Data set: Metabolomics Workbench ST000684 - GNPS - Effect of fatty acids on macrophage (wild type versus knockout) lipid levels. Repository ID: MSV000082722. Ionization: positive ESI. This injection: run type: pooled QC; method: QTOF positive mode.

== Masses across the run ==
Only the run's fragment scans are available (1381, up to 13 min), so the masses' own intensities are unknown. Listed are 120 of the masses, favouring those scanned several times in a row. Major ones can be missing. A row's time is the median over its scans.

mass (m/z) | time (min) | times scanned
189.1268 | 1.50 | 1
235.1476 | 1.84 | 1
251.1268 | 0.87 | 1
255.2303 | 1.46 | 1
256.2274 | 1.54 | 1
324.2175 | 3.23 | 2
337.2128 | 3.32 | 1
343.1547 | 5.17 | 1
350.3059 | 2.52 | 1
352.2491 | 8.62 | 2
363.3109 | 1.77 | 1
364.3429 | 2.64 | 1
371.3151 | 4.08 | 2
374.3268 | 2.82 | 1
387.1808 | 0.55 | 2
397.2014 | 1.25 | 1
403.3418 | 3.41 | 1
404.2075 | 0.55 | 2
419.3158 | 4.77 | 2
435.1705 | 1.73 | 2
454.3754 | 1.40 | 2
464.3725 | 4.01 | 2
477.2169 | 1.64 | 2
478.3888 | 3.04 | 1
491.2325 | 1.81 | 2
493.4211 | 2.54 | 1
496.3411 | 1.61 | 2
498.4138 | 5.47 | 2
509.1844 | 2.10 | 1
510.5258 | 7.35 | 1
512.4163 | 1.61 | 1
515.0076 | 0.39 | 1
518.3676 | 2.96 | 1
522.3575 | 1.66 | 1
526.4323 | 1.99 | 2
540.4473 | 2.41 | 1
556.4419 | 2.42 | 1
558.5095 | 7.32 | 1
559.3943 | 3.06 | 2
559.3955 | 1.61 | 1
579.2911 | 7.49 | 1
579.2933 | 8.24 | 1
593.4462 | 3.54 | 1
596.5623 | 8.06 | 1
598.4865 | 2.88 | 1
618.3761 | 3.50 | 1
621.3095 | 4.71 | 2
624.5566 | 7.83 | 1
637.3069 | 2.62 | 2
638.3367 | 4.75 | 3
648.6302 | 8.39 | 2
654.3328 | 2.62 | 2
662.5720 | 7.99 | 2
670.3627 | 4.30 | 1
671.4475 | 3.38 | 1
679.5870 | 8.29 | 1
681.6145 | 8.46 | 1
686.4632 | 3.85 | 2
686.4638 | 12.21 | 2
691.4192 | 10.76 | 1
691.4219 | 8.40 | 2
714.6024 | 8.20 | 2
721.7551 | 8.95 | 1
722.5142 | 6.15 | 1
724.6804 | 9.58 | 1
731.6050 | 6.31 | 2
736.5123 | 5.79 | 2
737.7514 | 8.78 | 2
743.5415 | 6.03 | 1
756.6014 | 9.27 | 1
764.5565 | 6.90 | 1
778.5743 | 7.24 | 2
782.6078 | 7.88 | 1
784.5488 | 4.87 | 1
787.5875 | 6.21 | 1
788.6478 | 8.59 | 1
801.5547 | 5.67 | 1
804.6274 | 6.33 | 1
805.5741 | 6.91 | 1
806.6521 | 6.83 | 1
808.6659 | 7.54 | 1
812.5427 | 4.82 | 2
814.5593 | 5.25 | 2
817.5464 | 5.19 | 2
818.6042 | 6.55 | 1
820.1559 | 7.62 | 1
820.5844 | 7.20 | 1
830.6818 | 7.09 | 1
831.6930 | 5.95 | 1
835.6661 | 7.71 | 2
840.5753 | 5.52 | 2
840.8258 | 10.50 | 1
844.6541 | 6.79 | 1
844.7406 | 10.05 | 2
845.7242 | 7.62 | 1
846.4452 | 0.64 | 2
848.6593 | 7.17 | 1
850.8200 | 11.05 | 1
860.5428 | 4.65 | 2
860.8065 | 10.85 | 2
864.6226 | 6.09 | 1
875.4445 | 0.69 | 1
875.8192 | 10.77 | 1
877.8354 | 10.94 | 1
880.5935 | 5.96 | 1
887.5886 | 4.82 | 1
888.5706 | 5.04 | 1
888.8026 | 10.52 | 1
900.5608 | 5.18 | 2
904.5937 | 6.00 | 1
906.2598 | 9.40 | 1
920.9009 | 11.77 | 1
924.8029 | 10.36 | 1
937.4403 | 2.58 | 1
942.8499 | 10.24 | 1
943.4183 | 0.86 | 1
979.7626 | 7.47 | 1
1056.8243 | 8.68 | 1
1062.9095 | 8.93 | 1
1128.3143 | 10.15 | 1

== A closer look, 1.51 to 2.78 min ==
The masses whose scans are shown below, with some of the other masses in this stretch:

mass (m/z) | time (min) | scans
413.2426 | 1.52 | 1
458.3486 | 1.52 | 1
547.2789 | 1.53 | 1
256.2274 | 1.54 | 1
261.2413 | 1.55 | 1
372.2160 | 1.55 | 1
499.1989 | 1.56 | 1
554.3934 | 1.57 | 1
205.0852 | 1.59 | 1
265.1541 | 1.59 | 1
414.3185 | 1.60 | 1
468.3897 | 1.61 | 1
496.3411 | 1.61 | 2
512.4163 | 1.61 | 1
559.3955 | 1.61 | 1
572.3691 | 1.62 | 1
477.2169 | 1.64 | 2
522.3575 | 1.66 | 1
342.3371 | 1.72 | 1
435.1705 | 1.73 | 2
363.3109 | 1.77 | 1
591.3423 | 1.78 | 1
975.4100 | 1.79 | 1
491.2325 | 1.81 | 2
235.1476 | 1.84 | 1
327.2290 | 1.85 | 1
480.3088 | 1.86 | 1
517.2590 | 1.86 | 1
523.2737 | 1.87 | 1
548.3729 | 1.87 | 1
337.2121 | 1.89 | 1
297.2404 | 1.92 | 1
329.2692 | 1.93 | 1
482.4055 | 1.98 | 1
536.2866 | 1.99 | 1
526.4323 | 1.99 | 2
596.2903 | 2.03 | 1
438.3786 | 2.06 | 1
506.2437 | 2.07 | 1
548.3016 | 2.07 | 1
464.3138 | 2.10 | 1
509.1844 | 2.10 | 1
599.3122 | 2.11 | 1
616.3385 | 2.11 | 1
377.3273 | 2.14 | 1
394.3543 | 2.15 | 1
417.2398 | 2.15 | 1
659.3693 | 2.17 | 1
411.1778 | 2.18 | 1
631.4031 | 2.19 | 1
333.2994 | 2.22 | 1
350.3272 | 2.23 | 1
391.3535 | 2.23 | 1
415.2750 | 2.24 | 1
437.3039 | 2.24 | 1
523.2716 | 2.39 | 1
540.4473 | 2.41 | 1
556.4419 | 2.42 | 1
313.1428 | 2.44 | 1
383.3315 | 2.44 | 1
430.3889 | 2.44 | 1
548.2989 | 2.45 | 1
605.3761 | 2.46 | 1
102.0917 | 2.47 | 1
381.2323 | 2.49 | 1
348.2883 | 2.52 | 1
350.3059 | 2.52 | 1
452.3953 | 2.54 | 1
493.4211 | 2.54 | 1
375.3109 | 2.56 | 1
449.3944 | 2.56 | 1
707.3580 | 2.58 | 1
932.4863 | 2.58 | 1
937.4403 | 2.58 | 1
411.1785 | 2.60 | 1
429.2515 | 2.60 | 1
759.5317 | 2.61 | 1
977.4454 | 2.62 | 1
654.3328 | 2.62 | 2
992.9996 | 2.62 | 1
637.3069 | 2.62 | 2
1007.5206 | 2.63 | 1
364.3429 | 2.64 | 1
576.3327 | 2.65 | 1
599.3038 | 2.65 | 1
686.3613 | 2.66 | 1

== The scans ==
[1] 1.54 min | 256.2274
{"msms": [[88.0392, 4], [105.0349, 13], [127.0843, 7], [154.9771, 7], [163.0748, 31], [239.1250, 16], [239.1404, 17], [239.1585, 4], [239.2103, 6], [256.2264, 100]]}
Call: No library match. No formula scored well. Small ions: 88.0392 C3H6NO2+.

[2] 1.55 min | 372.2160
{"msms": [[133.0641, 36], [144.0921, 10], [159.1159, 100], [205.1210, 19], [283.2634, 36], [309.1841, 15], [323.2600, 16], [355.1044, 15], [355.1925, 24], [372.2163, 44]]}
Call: The ion is C22H30NO4+.
Peak assignments:
133.0641: C9H9O+
159.1159: C12H15+
205.1210: C13H17O2+
309.1841: C21H25O2+ (CH5NO2 lost)
372.2163: precursor

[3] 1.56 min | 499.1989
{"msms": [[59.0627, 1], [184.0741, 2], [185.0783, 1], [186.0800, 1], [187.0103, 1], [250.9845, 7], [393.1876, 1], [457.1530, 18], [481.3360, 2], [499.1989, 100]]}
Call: Tentative composition C22H38NaO7P2+. Another ion of the same compound would help confirm this.
Peak assignments:
185.0783: C7H14NaO4+
250.9845: C5H10NaO6P2+
457.1530: C19H32NaO7P2+ (C3H6 lost)
499.1989: precursor

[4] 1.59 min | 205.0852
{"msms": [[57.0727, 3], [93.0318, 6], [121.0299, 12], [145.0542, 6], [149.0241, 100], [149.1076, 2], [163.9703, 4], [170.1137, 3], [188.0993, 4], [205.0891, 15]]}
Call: [M+H-H2O]+ of C12H14O4; probably Monobutyl phthalate, CCCCOC(=O)c1ccccc1C(=O)O or a near isomer. Class: Benzene and substituted derivatives.
Structure candidates for C12H14O4 [M+H-H2O]+, most likely first:
Monobutyl phthalate, CCCCOC(=O)c1ccccc1C(=O)O 0.38
something else 0.62
Peak assignments:
149.0241: C8H5O3+ (C4H8 lost)

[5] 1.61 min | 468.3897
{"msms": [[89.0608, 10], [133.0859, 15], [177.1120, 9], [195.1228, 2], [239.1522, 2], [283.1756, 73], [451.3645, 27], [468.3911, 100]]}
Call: C24H54NO7+; most likely C24H50O7 as [M+NH4]+. No structure assigned.
Structure candidates for C24H50O7 [M+NH4]+, most likely first:
Hexaethylene glycol monododecyl ether, CCCCCCCCCCCCOCCOCCOCCOCCOCCOCCO 0.45
CCCCCCCCCCC(C)OCCOCCOCCOCCOCCOCCO (in silico) 0.04
CCCCCCCC(CCCC)OCCOCCOCCOCCOCCOCCO 0.03
something else 0.48
Peak assignments:
283.1756: C12H27O7+
451.3645: C24H51O7+ (NH3 lost)
468.3911: precursor

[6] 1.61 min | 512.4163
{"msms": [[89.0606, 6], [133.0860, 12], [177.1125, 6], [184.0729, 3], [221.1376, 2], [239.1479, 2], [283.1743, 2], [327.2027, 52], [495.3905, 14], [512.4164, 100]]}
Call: C26H58NO8+; most likely C26H54O8 as [M+NH4]+. No structure assigned.
Structure candidates for C26H54O8 [M+NH4]+, most likely first:
Dodecylheptaglycol, CCCCCCCCCCCCOCCOCCOCCOCCOCCOCCOCCO 0.14
CCCCCCCCCCC(C)OCCOCCOCCOCCOCCOCCOCCO (in silico) 0.07
CCCCCCCC(CCCC)OCCOCCOCCOCCOCCOCCOCCO 0.06
something else 0.73
Peak assignments:
89.0606: C4H9O2+
133.0860: C6H13O3+
177.1125: C8H17O4+
327.2027: C14H31O8+
495.3905: C26H55O8+ (NH3 lost)
512.4164: precursor

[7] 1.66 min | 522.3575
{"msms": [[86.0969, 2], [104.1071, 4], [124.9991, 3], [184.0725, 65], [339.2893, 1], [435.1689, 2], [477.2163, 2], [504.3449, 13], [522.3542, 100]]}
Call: Level 3: LPC 18:1 | C26H52NO7P | [M+H]+.
Peak assignments:
104.1071: C5H14NO+
124.9991: C2H6O4P+
184.0725: C5H15NO4P+
504.3449: C26H51NO6P+ (H2O lost)
522.3542: precursor

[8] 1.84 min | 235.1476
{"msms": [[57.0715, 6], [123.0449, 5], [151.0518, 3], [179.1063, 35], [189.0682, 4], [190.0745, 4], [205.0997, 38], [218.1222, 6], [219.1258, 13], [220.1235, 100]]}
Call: The ion is C18H19+. Possibly formed in the source.
Peak assignments:
220.1235: C17H16+•

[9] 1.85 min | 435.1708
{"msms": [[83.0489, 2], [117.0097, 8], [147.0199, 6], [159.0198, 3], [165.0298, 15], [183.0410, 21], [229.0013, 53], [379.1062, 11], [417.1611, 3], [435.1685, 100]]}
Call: C19H33O7P2+; most likely C19H32O7P2 as [M+H]+. No structure assigned.
Structure candidates for C19H32O7P2 [M+H]+, most likely first:
CC(C)(C)c1ccc(OP2OCC(CO)(COP(O)O)CO2)c(C(C)(C)C)c1 (in silico) 0.20
something else 0.80
Peak assignments:
147.0199: C5H8O3P+
159.0198: C6H8O3P+
229.0013: C5H11O6P2+
379.1062: C15H25O7P2+ (C4H8 lost)
417.1611: C19H31O6P2+ (H2O lost)
435.1685: precursor

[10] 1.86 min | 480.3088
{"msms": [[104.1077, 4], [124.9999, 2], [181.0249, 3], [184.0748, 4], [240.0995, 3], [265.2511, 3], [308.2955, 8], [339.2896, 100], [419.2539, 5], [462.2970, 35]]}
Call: Level 3: LPE 18:1 | C23H46NO7P | [M+H]+.
Peak assignments:
308.2955: C20H38NO+
339.2896: C21H39O3+
419.2539: C21H40O6P+ (C2H7NO lost)
462.2970: C23H45NO6P+ (H2O lost)

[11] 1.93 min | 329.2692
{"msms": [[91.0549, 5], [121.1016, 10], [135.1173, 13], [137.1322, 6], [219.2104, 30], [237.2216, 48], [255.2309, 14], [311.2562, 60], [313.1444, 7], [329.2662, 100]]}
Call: The ion is C19H37O4+.
Peak assignments:
91.0549: C7H7+
121.1016: C9H13+
135.1173: C10H15+
137.1322: C10H17+
219.2104: C16H27+
237.2216: C16H29O+ (C3H8O3 lost)
255.2309: C16H31O2+ (C3H6O2 lost)
311.2562: C19H35O3+ (H2O lost)
329.2662: precursor

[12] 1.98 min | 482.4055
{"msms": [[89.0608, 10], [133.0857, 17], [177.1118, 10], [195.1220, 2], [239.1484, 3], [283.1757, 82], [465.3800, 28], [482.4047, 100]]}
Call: C25H56NO7+; most likely C25H52O7 as [M+NH4]+. No structure assigned.
Structure candidates for C25H52O7 [M+NH4]+, most likely first:
CCCCCCCCCCCCCOCCOCCOCCOCCOCCOCCO 0.22
CCCCCCCCCCCC(C)OCCOCCOCCOCCOCCOCCO (in silico) 0.10
something else 0.68
Peak assignments:
283.1757: C12H27O7+
465.3800: C25H53O7+ (NH3 lost)
482.4047: precursor

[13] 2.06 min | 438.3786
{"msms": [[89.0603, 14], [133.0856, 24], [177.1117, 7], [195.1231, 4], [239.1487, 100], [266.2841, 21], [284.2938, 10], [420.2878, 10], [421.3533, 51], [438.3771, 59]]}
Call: C23H52NO6+; most likely C23H48O6 as [M+NH4]+. No structure assigned.
Structure candidates for C23H48O6 [M+NH4]+, most likely first:
2-[2-[2-[2-(2-tridecoxyethoxy)ethoxy]ethoxy]ethoxy]ethanol, CCCCCCCCCCCCCOCCOCCOCCOCCOCCO 0.20
CCCCCCCCCCCC(C)OCCOCCOCCOCCOCCO (in silico) 0.08
CC(C)CC(C)CCCC(C)CCOCCOCCOCCOCCOCCO 0.03
something else 0.69
Peak assignments:
239.1487: C10H23O6+
421.3533: C23H49O6+ (NH3 lost)
438.3771: precursor

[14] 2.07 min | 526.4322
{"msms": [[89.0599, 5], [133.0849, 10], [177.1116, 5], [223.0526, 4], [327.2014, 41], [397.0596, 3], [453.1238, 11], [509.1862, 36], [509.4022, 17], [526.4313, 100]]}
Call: C27H60NO8+; most likely C27H56O8 as [M+NH4]+. No structure assigned.
Peak assignments:
327.2014: C14H31O8+
509.4022: C27H57O8+ (NH3 lost)
526.4313: precursor

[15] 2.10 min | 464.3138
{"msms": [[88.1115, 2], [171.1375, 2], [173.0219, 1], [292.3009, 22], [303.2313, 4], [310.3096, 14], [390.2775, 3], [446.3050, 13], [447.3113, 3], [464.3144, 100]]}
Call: [M+H]+ of LPE O-18:2, C23H46NO6P.
Peak assignments:
88.1115: C5H14N+
171.1375: C10H19O2+
292.3009: C20H38N+
303.2313: C20H31O2+
310.3096: C20H40NO+
390.2775: C20H41NO4P+ (C3H6O2 lost)
446.3050: C23H45NO5P+ (H2O lost)
464.3144: precursor

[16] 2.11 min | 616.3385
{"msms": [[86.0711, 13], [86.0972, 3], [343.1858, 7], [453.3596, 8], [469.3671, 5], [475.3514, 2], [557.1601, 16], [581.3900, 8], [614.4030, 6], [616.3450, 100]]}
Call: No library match. No formula scored well. Small ions: 86.0972 C5H12N+. Commonly read as 86.0972 (leucine or isoleucine immonium), though other structures fit.

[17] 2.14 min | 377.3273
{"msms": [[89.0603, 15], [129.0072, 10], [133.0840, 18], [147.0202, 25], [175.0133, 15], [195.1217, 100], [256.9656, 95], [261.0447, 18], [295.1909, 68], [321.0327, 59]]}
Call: [M+H]+ of C21H44O5; a weak lead is 2-[2-[2-(2-tridecoxyethoxy)ethoxy]ethoxy]ethanol, CCCCCCCCCCCCCOCCOCCOCCOCCO or something close to it.

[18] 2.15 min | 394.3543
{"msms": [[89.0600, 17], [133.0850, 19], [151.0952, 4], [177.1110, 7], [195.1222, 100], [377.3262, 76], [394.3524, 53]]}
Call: Appears at about the same time as scan 17, and the two masses fit one molecule, C21H44O5, as [M+H]+ there and [M+NH4]+ here. So this ion is probably C21H48NO5+.
Structure candidates for C21H44O5 [M+NH4]+, most likely first:
2-[2-[2-(2-tridecoxyethoxy)ethoxy]ethoxy]ethanol, CCCCCCCCCCCCCOCCOCCOCCOCCO 0.26
2-[2-[2-[2-(11-methyldodecoxy)ethoxy]ethoxy]ethoxy]ethanol, CC(C)CCCCCCCCCCOCCOCCOCCOCCO 0.03
something else 0.71
Peak assignments:
195.1222: C8H19O5+
377.3262: C21H45O5+ (NH3 lost)
394.3524: precursor

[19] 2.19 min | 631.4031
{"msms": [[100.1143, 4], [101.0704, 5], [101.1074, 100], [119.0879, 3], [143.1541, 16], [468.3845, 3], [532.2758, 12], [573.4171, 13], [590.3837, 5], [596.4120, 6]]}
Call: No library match. No formula scored well. Small ions: 143.1541 C8H19N2+, 101.1074 C5H13N2+, 101.0704 C4H9N2O+.

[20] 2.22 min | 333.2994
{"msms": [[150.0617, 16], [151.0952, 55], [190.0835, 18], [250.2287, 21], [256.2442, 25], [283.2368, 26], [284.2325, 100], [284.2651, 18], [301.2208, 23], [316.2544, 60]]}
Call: Tentative composition C19H41O4+. Another ion of the same compound would help confirm this.

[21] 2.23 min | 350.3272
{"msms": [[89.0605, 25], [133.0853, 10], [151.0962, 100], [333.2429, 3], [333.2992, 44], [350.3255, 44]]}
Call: [M+NH4]+ of C19H40O4; a weak lead is 2-[2-(2-tridecoxyethoxy)ethoxy]ethanol, CCCCCCCCCCCCCOCCOCCOCCO or something close to it. Class: Organooxygen compounds.
Peak assignments:
151.0962: C6H15O4+
333.2992: C19H41O4+ (NH3 lost)
350.3255: precursor

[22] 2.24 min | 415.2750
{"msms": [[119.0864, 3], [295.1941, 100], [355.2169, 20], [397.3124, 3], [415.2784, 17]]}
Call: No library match. Formula candidates: C28H35N2O+ 0.82. If right, neutral C28H34N2O, [M+H]+.

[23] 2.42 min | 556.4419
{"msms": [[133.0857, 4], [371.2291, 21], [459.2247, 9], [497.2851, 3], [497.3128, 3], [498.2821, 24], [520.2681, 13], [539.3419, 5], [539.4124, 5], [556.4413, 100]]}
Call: C28H62NO9+; most likely C28H58O9 as [M+NH4]+. No structure assigned.

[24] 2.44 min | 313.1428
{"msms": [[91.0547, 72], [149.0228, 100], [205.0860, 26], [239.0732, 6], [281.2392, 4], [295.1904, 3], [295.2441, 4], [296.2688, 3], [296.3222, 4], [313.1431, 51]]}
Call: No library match. Formula candidates: C19H21O4+ 0.74. If right, neutral C19H20O4, [M+H]+. Assuming C19H21O4+: assigned ions: 205.0860 C12H13O3+, 149.0228 C8H5O3+, 91.0547 C7H7+.

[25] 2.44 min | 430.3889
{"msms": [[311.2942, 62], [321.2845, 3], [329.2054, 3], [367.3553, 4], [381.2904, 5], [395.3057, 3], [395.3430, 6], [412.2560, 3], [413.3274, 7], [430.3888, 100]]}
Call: Tentative composition C25H52NO4+.
Peak assignments:
311.2942: C20H39O2+
367.3553: C24H47O2+ (CH5NO2 lost)
430.3888: precursor

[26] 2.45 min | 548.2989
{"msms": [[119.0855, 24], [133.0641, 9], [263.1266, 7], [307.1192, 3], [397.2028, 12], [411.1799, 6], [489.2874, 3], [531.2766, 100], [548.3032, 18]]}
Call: C33H42NO6+; most likely C33H38O6 as [M+NH4]+. No structure assigned.
Peak assignments:
119.0855: C9H11+
133.0641: C9H9O+
263.1266: C15H19O4+
411.1799: C24H27O6+
531.2766: C33H39O6+ (NH3 lost)
548.3032: precursor

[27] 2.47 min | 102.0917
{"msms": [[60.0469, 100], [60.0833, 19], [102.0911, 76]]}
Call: Tentative composition C5H12NO+.

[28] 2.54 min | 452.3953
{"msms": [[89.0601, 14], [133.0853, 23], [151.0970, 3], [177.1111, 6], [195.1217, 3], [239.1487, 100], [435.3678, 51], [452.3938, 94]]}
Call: C24H54NO6+; most likely C24H50O6 as [M+NH4]+. No structure assigned.
Structure candidates for C24H50O6 [M+NH4]+, most likely first:
CCCCCCCCCCCCCCOCCOCCOCCOCCOCCO 0.43
CCCCCCCCCCCCC(C)OCCOCCOCCOCCOCCO (in silico) 0.05
something else 0.52
Peak assignments:
239.1487: C10H23O6+
435.3678: C24H51O6+ (NH3 lost)
452.3938: precursor

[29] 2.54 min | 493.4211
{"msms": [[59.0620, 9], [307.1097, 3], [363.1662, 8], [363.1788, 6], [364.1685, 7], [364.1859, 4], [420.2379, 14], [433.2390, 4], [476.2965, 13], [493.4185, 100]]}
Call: The ion is C26H57N2O6+. Another ion of the same compound would help confirm this.

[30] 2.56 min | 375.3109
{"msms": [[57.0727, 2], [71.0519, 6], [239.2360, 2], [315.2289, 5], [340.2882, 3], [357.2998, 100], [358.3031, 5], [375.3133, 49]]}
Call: C21H43O5+; most likely C21H42O5 as [M+H]+. No structure assigned.
Structure candidates for C21H42O5 [M+H]+, most likely first:
[3-hydroxy-2,2-bis(hydroxymethyl)propyl] hexadecanoate, CCCCCCCCCCCCCCCC(=O)OCC(CO)(CO)CO 0.20
something else 0.80
Peak assignments:
357.2998: C21H41O4+ (H2O lost)
375.3133: precursor

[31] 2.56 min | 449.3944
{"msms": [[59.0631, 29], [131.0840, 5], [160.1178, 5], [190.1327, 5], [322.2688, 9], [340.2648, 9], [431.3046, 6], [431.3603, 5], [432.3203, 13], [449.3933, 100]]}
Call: The ion is C24H53N2O5+. Another ion of the same compound would help confirm this.

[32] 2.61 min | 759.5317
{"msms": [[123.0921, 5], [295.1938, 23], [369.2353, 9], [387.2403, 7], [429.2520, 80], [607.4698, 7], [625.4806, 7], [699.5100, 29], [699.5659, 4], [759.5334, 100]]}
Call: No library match. No formula scored well. Neutral losses: C2H4O2 to 699.5100. Small ions: 123.0921 C7H11N2+.

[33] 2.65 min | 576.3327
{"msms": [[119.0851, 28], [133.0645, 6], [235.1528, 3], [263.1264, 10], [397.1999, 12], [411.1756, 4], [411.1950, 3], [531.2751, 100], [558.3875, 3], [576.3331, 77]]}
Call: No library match. No formula scored well. Neutral losses: C2H7N to 531.2751. Small ions: 119.0851 C9H11+.

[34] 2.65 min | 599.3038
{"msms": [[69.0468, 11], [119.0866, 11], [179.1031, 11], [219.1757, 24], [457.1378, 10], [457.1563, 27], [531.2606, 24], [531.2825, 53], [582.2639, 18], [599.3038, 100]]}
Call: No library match. Formula candidates: C33H42F3N4OS+ 0.09.

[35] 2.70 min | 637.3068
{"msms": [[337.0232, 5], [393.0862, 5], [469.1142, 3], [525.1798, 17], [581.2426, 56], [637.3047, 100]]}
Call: Tentative composition C33H51O8P2+. Another ion of the same compound would help confirm this.
Peak assignments:
337.0232: C11H15O8P2+
393.0862: C15H23O8P2+
525.1798: C25H35O8P2+
581.2426: C29H43O8P2+ (C4H8 lost)
637.3047: precursor

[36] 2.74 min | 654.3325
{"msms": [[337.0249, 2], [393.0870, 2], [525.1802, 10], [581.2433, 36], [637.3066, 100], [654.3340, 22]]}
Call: [M+NH4]+ of C33H50O8P2; best candidate, uncertain: CC(C)(C)c1ccc(OP2(=O)OCC3(CO2)COP(=O)(Oc2ccc(C(C)(C)C)cc2C(C)(C)C)OC3)c(C(C)(C)C)c1.
Structure candidates for C33H50O8P2 [M+NH4]+, most likely first:
CC(C)(C)c1ccc(OP2(=O)OCC3(CO2)COP(=O)(Oc2ccc(C(C)(C)C)cc2C(C)(C)C)OC3)c(C(C)(C)C)c1 0.63
something else 0.37
Peak assignments:
525.1802: C25H35O8P2+
581.2433: C29H43O8P2+ (C4H11N lost)
637.3066: C33H51O8P2+ (NH3 lost)
654.3340: precursor

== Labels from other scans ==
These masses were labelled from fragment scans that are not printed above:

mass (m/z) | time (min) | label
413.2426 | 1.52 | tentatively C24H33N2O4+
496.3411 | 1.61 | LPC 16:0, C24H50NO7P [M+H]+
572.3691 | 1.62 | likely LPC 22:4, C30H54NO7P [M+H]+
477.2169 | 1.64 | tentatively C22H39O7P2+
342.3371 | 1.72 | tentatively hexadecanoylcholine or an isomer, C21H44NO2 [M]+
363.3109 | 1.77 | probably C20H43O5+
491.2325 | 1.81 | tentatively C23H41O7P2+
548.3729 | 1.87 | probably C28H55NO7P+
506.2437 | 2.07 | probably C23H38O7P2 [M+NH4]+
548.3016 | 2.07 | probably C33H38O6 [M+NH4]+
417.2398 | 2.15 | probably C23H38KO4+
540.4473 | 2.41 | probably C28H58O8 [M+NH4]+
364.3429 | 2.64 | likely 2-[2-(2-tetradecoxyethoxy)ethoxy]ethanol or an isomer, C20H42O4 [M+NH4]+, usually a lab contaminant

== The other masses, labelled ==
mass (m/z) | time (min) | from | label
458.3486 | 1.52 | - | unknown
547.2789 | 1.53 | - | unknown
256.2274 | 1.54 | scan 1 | unknown
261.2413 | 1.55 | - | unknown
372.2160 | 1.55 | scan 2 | C22H30NO4+
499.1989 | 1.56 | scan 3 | tentatively C22H38NaO7P2+
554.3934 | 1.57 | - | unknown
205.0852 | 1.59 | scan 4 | likely Monobutyl phthalate or an isomer, C12H14O4 [M+H-H2O]+, usually a lab contaminant
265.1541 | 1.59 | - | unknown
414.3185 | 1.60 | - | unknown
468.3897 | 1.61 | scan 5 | probably C24H50O7 [M+NH4]+, in a PEG-type series, so probably a contaminant
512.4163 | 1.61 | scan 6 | probably C26H54O8 [M+NH4]+, in a PEG-type series, so probably a contaminant
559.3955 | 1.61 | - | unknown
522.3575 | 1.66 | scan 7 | LPC 18:1, C26H52NO7P [M+H]+
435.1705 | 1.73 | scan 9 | probably C19H32O7P2 [M+H]+
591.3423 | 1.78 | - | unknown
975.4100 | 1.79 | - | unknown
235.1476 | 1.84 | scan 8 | probably C18H19+
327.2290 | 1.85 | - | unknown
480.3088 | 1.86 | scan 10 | LPE 18:1, C23H46NO7P [M+H]+
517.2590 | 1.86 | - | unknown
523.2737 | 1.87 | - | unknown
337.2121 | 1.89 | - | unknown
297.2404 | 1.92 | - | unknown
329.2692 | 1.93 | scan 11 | C19H37O4+
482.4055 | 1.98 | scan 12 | probably C25H52O7 [M+NH4]+, in a PEG-type series, so probably a contaminant
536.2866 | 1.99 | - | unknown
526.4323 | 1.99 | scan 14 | probably C27H56O8 [M+NH4]+, in a PEG-type series, so probably a contaminant
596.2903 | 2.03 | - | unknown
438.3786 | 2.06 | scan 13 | probably C23H48O6 [M+NH4]+, in a PEG-type series, so probably a contaminant
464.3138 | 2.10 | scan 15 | LPE O-18:2, C23H46NO6P [M+H]+
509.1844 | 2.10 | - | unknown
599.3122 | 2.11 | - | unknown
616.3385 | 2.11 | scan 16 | unknown
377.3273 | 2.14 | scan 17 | tentatively 2-[2-[2-(2-tridecoxyethoxy)ethoxy]ethoxy]ethanol or an isomer, C21H44O5 [M+H]+, usually a lab contaminant
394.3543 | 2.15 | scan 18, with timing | probably [M+NH4]+ of the molecule that gives 377.3273 (C21H44O5), usually a lab contaminant
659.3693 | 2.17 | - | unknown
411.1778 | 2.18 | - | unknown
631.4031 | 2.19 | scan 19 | unknown
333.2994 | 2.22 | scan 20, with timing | probably [M+H]+ of the molecule that gives 350.3272 (tentatively 2-[2-(2-tridecoxyethoxy)ethoxy]ethanol or an isomer), usually a lab contaminant
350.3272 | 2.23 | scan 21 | tentatively 2-[2-(2-tridecoxyethoxy)ethoxy]ethanol or an isomer, C19H40O4 [M+NH4]+, usually a lab contaminant
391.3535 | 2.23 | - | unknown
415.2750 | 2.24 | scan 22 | unknown
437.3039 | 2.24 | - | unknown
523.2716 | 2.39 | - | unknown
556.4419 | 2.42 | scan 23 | probably C28H58O9 [M+NH4]+
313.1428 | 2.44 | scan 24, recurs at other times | unknown (perhaps background, or a peak's tail)
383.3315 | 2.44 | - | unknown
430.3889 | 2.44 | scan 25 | tentatively C25H52NO4+
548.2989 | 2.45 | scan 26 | probably C33H38O6 [M+NH4]+
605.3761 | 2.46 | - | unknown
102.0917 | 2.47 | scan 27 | tentatively C5H12NO+
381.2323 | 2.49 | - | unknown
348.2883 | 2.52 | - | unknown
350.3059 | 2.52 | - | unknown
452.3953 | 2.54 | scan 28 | probably C24H50O6 [M+NH4]+
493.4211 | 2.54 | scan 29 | probably C26H57N2O6+
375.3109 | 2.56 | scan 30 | probably C21H42O5 [M+H]+
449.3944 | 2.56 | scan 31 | probably C24H53N2O5+
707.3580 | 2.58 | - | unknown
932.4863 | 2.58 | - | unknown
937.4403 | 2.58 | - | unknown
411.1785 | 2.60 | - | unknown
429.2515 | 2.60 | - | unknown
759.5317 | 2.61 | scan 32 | unknown
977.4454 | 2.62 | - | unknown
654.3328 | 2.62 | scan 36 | tentatively CC(C)(C)c1ccc(OP2(=O)OCC3(CO2)COP(=O)(Oc2ccc(C(C)(C)C)cc2C(C)(C)C)OC3)c(C(C)(C)C)c1, C33H50O8P2 [M+NH4]+, usually a lab contaminant
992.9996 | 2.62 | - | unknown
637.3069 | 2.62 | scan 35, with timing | probably [M+H]+ of the molecule that gives 654.3328 (C33H50O8P2), usually a lab contaminant
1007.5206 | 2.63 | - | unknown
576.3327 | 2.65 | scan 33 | unknown
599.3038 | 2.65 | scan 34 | unknown
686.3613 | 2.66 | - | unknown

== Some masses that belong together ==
- At 2.14 min, 2 masses probably come from one molecule, tentatively 2-[2-[2-(2-tridecoxyethoxy)ethoxy]ethoxy]ethanol or an isomer (C21H44O5), usually a lab contaminant: 377.3273 [M+H]+ and 394.3543 [M+NH4]+.
- At 2.23 min, 2 masses probably come from one molecule, tentatively 2-[2-(2-tridecoxyethoxy)ethoxy]ethanol or an isomer (C19H40O4), usually a lab contaminant: 350.3272 [M+NH4]+ and 333.2994 [M+H]+.
- At 2.62 min, 2 masses probably come from one molecule, tentatively CC(C)(C)c1ccc(OP2(=O)OCC3(CO2)COP(=O)(Oc2ccc(C(C)(C)C)cc2C(C)(C)C)OC3)c(C(C)(C)C)c1 (C33H50O8P2), usually a lab contaminant: 654.3328 [M+NH4]+ and 637.3069 [M+H]+.